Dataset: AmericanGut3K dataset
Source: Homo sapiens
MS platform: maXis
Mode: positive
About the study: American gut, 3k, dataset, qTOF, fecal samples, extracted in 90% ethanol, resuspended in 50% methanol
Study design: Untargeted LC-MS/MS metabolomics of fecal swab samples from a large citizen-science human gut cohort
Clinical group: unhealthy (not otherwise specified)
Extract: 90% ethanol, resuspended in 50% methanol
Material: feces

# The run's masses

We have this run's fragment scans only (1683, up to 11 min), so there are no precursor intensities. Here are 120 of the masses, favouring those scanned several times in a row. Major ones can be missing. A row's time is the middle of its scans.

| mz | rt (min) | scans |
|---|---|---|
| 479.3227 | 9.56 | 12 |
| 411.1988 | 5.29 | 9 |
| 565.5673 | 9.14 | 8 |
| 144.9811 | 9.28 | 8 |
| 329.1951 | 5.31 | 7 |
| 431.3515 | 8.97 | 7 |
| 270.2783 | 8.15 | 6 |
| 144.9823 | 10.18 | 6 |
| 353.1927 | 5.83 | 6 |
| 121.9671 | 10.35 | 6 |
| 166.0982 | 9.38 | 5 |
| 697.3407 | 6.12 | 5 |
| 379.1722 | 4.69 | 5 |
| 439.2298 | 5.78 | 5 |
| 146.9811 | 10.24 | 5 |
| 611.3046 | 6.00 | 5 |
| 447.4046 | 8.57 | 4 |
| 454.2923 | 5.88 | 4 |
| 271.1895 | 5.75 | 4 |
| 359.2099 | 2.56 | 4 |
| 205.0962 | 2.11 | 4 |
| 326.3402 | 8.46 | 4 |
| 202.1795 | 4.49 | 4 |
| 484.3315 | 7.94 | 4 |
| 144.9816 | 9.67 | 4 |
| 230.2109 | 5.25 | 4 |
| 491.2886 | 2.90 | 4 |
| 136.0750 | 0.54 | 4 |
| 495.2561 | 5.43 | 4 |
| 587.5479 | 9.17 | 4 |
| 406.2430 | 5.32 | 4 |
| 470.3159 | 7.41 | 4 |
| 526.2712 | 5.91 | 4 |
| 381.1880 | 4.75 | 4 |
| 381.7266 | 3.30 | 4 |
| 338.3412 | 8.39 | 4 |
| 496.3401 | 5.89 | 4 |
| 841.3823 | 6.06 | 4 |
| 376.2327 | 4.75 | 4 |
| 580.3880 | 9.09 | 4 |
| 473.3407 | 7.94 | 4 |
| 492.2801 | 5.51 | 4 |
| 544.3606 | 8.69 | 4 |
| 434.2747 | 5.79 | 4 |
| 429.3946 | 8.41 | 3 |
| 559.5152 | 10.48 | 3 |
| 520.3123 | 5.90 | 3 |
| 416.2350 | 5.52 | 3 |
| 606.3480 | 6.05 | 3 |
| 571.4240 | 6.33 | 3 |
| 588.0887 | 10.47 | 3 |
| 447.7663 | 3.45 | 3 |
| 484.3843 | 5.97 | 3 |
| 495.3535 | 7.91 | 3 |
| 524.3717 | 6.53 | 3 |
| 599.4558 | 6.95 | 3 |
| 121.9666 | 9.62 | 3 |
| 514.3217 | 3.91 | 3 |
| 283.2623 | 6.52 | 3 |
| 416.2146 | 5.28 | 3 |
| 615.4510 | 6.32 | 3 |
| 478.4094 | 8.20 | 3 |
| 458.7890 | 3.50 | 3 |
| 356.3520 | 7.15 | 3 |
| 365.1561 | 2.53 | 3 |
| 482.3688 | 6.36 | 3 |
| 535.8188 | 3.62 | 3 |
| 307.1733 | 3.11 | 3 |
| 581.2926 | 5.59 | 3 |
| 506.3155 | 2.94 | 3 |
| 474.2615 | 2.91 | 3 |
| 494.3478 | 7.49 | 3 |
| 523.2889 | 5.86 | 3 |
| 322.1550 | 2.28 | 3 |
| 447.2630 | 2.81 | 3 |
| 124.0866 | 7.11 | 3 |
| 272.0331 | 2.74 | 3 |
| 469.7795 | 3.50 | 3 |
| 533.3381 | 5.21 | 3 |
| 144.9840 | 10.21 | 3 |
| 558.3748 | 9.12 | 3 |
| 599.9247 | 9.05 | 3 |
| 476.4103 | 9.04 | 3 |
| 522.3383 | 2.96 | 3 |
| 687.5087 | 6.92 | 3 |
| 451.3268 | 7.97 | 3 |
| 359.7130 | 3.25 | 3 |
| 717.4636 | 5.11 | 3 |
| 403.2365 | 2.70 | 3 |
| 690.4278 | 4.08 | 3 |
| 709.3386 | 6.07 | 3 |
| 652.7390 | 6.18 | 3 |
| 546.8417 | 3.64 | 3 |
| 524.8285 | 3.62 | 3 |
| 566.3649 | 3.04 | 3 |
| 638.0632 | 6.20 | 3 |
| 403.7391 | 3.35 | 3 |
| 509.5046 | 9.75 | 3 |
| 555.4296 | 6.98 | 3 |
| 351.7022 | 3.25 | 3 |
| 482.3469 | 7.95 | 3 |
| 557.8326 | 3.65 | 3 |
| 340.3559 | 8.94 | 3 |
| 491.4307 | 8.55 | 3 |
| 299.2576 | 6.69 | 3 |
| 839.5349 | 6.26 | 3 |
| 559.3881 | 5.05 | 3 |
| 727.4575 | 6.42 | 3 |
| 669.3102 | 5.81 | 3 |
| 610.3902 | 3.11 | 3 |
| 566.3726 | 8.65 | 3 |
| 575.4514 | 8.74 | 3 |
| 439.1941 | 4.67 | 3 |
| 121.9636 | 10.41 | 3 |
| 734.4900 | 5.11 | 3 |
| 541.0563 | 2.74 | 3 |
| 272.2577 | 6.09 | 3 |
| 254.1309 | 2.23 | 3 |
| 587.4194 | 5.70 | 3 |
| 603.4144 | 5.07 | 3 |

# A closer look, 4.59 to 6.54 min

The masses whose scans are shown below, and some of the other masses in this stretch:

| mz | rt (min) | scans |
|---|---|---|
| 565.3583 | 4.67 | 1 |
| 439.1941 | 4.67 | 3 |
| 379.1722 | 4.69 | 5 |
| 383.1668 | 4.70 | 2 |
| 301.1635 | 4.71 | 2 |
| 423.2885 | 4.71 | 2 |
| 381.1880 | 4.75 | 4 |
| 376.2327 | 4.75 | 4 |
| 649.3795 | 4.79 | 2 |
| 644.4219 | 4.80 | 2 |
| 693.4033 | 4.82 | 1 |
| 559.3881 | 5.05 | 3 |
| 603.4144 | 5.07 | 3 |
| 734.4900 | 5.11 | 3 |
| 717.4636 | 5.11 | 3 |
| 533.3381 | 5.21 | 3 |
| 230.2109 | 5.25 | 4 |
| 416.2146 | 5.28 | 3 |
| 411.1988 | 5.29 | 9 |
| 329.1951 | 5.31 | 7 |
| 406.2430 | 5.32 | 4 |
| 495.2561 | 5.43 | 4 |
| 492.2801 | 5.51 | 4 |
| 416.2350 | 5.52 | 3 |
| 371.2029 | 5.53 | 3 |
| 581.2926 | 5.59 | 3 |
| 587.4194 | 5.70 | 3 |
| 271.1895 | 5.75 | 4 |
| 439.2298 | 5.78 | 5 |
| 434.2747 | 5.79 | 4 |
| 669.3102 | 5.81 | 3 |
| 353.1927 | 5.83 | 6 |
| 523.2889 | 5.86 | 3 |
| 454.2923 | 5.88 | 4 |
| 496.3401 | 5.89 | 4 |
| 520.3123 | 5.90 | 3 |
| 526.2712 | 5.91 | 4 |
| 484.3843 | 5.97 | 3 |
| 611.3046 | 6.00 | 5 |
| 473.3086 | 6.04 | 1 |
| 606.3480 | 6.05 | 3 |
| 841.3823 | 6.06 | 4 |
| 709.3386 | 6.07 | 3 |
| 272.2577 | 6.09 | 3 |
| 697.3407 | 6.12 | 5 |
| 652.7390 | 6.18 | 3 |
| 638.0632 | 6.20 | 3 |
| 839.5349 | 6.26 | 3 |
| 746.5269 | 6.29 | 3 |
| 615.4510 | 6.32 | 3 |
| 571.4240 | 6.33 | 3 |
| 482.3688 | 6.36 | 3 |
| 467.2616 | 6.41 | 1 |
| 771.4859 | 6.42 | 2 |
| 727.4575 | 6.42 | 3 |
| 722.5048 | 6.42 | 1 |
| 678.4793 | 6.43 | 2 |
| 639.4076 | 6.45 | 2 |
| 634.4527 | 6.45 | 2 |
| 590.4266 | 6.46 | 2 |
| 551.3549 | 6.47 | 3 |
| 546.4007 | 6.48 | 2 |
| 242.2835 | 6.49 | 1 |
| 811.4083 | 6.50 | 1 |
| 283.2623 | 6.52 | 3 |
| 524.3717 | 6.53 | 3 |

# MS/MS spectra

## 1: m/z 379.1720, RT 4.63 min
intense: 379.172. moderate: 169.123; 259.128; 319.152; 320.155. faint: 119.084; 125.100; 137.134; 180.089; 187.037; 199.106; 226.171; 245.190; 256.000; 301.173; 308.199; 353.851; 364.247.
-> Tentative composition C18H28NaO7+.

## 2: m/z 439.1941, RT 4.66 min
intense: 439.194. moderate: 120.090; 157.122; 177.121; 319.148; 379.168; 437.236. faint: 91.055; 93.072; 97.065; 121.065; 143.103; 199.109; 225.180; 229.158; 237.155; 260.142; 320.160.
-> Tentative composition C20H32NaO9+.

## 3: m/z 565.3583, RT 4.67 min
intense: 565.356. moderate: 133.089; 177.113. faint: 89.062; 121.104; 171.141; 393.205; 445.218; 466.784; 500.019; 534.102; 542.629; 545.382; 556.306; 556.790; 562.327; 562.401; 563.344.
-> Tentative composition C26H54NaO11+. Another ion of the same compound would help confirm this.

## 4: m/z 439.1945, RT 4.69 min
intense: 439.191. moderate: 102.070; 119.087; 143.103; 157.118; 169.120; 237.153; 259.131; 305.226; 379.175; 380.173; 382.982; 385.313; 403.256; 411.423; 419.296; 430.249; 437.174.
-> Losses from the precursor: C6H12O6 to 259.131. Tentative composition C20H32NaO9+. This scan alone may not settle the call.

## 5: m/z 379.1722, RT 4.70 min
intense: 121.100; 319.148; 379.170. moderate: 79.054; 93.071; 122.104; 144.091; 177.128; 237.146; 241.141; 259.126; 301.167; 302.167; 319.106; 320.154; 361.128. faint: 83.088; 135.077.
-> Low-mass fragments fit 121.100 C9H13+, 79.054 C6H7+.

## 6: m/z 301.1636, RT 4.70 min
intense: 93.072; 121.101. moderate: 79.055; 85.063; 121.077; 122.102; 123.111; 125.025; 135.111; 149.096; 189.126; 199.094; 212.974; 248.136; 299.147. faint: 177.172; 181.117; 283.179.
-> Losses from the precursor: C6H12O6 to 121.101. Likely formula C15H24O6 ([M+H]+, ion C15H25O6+).

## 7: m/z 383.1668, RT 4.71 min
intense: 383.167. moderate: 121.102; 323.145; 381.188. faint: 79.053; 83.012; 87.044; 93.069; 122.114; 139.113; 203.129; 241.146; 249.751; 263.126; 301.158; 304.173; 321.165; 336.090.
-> Losses from the precursor: C2H4O2 to 323.145. Likely formula C17H28O8 ([M+Na]+, ion C17H28NaO8+). Likely class: Carboxylic acids and derivatives.

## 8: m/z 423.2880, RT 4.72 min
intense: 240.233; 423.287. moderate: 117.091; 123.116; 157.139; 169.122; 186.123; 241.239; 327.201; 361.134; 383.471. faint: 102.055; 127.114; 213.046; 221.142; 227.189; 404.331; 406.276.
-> Likely CCCCCCCCCCCC(=O)NCCC[N+](C)(C)CC(O)CS(=O)(=O)[O-] or a close isomer (C20H42N2O5S, [M+H]+).

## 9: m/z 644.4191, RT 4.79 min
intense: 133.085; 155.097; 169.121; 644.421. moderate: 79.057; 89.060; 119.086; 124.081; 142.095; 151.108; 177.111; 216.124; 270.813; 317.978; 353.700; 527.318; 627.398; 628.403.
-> Low-mass fragments fit 89.060 C4H9O2+. Possible markers: 89.060 (polyethylene glycol unit).

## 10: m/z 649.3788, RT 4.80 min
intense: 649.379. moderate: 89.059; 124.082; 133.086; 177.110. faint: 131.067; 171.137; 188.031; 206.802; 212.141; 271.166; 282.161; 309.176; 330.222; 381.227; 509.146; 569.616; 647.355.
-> Low-mass fragments fit 89.059 C4H9O2+. Possible markers: 89.059 (polyethylene glycol unit).

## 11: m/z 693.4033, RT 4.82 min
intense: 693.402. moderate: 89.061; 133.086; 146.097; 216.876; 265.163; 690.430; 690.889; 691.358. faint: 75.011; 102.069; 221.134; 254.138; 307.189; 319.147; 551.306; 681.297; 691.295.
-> Low-mass fragments fit 146.097 C10H12N+, 89.061 C4H9O2+. Possible markers: 89.061 (polyethylene glycol unit).

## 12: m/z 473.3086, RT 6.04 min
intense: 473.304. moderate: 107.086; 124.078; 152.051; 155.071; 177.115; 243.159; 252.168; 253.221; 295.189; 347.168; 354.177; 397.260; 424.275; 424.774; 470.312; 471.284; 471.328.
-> Low-mass fragments fit 155.071 C8H11O3+, 107.086 C8H11+.

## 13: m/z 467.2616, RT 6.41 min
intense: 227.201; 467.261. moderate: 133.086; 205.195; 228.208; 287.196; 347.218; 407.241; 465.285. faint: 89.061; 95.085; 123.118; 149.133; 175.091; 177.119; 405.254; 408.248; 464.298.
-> Losses from the precursor: C2H4O2 to 407.241, C6H12O6 to 287.196. Likely formula C23H40O8 ([M+Na]+, ion C23H40NaO8+).

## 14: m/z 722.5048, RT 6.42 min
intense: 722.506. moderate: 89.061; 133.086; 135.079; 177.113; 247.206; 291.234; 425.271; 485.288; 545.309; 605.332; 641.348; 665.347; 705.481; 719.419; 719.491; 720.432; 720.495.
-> Tentative composition C37H72NO12+.

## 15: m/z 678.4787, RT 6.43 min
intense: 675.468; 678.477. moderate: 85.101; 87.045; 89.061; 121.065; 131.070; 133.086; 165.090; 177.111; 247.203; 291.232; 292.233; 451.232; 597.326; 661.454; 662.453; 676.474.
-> Composition C35H68NO11+; not identified further. This scan alone may not settle the call.

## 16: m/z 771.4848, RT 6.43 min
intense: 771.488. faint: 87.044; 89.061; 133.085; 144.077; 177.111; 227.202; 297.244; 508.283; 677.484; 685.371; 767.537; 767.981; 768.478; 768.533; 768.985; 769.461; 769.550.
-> Tentative composition C39H72NaO13+. This scan alone may not settle the call.

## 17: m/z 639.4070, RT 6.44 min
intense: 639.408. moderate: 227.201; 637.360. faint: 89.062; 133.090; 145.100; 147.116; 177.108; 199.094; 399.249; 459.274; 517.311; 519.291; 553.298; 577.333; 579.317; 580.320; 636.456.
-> Tentative composition C33H60NaO10+. This scan alone may not settle the call.

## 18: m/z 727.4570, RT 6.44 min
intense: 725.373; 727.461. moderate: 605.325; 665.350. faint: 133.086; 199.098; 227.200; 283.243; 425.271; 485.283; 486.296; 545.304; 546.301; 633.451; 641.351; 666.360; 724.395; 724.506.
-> Tentative composition C37H68NaO12+. Another ion of the same compound would help confirm this.

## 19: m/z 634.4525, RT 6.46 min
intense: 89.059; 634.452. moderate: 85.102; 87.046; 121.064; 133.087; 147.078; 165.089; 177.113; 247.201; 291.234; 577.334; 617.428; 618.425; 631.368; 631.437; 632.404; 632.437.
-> Composition C33H64NO10+; not identified further. This scan alone may not settle the call.

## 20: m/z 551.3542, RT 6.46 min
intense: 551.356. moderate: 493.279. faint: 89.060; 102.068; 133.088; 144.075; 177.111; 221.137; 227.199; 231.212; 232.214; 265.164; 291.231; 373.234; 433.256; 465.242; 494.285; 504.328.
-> Likely formula C29H52O8 ([M+Na]+, ion C29H52NaO8+). Another ion of the same compound would help confirm this.

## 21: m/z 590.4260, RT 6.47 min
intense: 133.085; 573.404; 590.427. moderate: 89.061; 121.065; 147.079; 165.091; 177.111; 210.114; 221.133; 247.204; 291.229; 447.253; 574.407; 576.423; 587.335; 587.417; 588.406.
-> Composition C31H60NO9+; not identified further. This scan alone may not settle the call.

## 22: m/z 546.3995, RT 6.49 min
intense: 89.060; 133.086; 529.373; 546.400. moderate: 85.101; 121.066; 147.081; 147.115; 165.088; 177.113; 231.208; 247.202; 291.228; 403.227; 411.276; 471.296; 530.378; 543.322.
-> Comes out with scan 20, and together they fit one molecule, C29H52O8, as [M+Na]+ there and [M+NH4]+ here. So this ion is probably C29H56NO8+.
Candidates for C29H52O8 [M+NH4]+, with the chance of each:
- 0.21 CCCCCCC(C)(C)c1ccc(OCCOCCOCCOCCOCCOCCOCCO)cc1
- 0.12 CCCCCCCCCc1ccc(OCCOCCOCCOCCOCCOCCOCCO)cc1
- 0.67 something else

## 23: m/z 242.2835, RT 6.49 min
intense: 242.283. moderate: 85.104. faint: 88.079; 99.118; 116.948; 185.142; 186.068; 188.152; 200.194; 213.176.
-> Composition C16H36N+; not identified further.

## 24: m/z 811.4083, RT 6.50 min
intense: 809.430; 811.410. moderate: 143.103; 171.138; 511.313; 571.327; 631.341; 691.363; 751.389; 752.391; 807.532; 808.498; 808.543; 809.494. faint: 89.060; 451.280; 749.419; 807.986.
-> Losses from the precursor: C2H4O2 to 751.389, C6H12O6 to 631.341. Tentative composition C39H64NaO16+. This scan alone may not settle the call.

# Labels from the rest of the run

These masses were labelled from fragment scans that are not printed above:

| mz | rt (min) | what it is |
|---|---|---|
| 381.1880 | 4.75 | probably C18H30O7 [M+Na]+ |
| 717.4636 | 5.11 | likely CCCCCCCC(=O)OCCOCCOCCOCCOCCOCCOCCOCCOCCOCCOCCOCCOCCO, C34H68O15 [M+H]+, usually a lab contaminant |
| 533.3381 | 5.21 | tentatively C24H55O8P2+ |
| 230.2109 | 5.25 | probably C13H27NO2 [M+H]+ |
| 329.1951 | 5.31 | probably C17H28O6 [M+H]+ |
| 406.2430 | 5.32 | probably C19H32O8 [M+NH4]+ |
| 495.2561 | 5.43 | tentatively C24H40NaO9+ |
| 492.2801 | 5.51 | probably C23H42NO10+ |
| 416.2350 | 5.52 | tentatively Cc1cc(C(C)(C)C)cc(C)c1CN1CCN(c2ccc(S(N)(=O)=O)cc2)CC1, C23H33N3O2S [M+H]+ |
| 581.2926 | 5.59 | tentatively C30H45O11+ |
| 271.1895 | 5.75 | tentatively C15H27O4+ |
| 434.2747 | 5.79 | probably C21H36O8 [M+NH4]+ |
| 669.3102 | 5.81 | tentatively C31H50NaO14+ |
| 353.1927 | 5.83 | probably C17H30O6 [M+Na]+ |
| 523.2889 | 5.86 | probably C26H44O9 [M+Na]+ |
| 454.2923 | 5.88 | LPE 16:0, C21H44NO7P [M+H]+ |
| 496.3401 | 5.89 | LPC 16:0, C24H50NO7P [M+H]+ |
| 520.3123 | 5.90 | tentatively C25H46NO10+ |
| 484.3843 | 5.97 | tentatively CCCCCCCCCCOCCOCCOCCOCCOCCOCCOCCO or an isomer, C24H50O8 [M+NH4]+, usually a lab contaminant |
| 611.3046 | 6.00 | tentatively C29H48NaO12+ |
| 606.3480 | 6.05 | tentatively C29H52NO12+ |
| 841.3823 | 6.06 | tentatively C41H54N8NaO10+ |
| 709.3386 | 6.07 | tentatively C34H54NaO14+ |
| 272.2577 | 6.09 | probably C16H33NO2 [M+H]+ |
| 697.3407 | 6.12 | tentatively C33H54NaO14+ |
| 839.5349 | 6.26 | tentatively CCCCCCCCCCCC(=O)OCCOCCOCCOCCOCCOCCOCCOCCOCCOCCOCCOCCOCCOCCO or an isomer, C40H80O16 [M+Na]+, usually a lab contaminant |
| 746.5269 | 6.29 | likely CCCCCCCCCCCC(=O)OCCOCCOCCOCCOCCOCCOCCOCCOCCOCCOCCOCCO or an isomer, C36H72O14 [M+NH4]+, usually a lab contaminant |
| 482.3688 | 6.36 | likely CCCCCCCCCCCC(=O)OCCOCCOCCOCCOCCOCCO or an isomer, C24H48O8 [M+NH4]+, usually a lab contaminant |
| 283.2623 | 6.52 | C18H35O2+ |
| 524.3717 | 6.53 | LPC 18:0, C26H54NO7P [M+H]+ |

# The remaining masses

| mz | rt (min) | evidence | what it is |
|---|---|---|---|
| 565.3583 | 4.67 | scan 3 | tentatively C26H54NaO11+ |
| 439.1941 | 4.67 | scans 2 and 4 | tentatively C20H32NaO9+ |
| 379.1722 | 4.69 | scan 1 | tentatively C18H28NaO7+ |
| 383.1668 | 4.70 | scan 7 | probably C17H28O8 [M+Na]+ |
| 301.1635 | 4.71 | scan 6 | probably C15H24O6 [M+H]+ |
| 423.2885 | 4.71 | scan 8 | likely CCCCCCCCCCCC(=O)NCCC[N+](C)(C)CC(O)CS(=O)(=O)[O-] or an isomer, C20H42N2O5S [M+H]+, usually a lab contaminant |
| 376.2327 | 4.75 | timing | probably [M+NH4]+ of the molecule that gives 381.1880 (C18H30O7) |
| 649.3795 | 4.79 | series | likely an ethoxylated polymer, in a series with steps of C2H4O |
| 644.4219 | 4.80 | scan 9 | unknown |
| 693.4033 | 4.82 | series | likely an ethoxylated polymer, in a series with steps of C2H4O |
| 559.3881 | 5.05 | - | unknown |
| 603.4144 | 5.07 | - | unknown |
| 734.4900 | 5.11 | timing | probably [M+NH4]+ of the molecule that gives 717.4636 (C34H68O15), usually a lab contaminant |
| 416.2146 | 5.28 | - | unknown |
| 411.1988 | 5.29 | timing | probably [M+Na]+ of the molecule that gives 406.2430 (C19H32O8) |
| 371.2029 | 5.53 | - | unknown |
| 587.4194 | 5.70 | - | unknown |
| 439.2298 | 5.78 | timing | probably [M+Na]+ of the molecule that gives 434.2747 (C21H36O8) |
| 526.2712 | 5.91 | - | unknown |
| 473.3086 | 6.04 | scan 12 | unknown |
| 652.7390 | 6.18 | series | likely an ethoxylated polymer, in a series with steps of C2H4O |
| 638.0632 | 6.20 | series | likely an ethoxylated polymer, in a series with steps of C2H4O |
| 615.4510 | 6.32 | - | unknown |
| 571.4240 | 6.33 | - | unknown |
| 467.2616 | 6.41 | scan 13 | probably C23H40O8 [M+Na]+ |
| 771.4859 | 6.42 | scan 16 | tentatively C39H72NaO13+ |
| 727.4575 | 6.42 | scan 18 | tentatively C37H68NaO12+ |
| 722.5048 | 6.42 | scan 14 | tentatively C37H72NO12+, in a PEG-type series, so probably a contaminant |
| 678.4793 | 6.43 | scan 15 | probably C35H68NO11+, in a PEG-type series, so probably a contaminant |
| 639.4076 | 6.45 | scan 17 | tentatively C33H60NaO10+ |
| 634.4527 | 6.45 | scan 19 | probably C33H64NO10+, in a PEG-type series, so probably a contaminant |
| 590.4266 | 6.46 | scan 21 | probably C31H60NO9+, in a PEG-type series, so probably a contaminant |
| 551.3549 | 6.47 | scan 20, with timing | probably [M+Na]+ of the molecule that gives 546.4007 (C29H52O8), in a PEG-type series, so probably a contaminant |
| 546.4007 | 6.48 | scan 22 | probably C29H52O8 [M+NH4]+, in a PEG-type series, so probably a contaminant |
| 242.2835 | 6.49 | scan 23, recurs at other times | probably C16H36N+ (perhaps background, or a peak's tail) |
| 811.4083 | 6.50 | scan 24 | tentatively C39H64NaO16+ |

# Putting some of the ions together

- At 4.75 min, 2 masses probably come from one molecule, C18H30O7: 381.1880 [M+Na]+ and 376.2327 [M+NH4]+.
- At 5.11 min, 2 masses probably come from one molecule, likely CCCCCCCC(=O)OCCOCCOCCOCCOCCOCCOCCOCCOCCOCCOCCOCCOCCO (C34H68O15), usually a lab contaminant: 717.4636 [M+H]+ and 734.4900 [M+NH4]+.
- At 5.32 min, 2 masses probably come from one molecule, C19H32O8: 406.2430 [M+NH4]+ and 411.1988 [M+Na]+.
- At 5.79 min, 2 masses probably come from one molecule, C21H36O8: 434.2747 [M+NH4]+ and 439.2298 [M+Na]+.
- At 6.48 min, 2 masses probably come from one molecule, C29H52O8, in a PEG-type series, so probably a contaminant: 546.4007 [M+NH4]+ and 551.3549 [M+Na]+.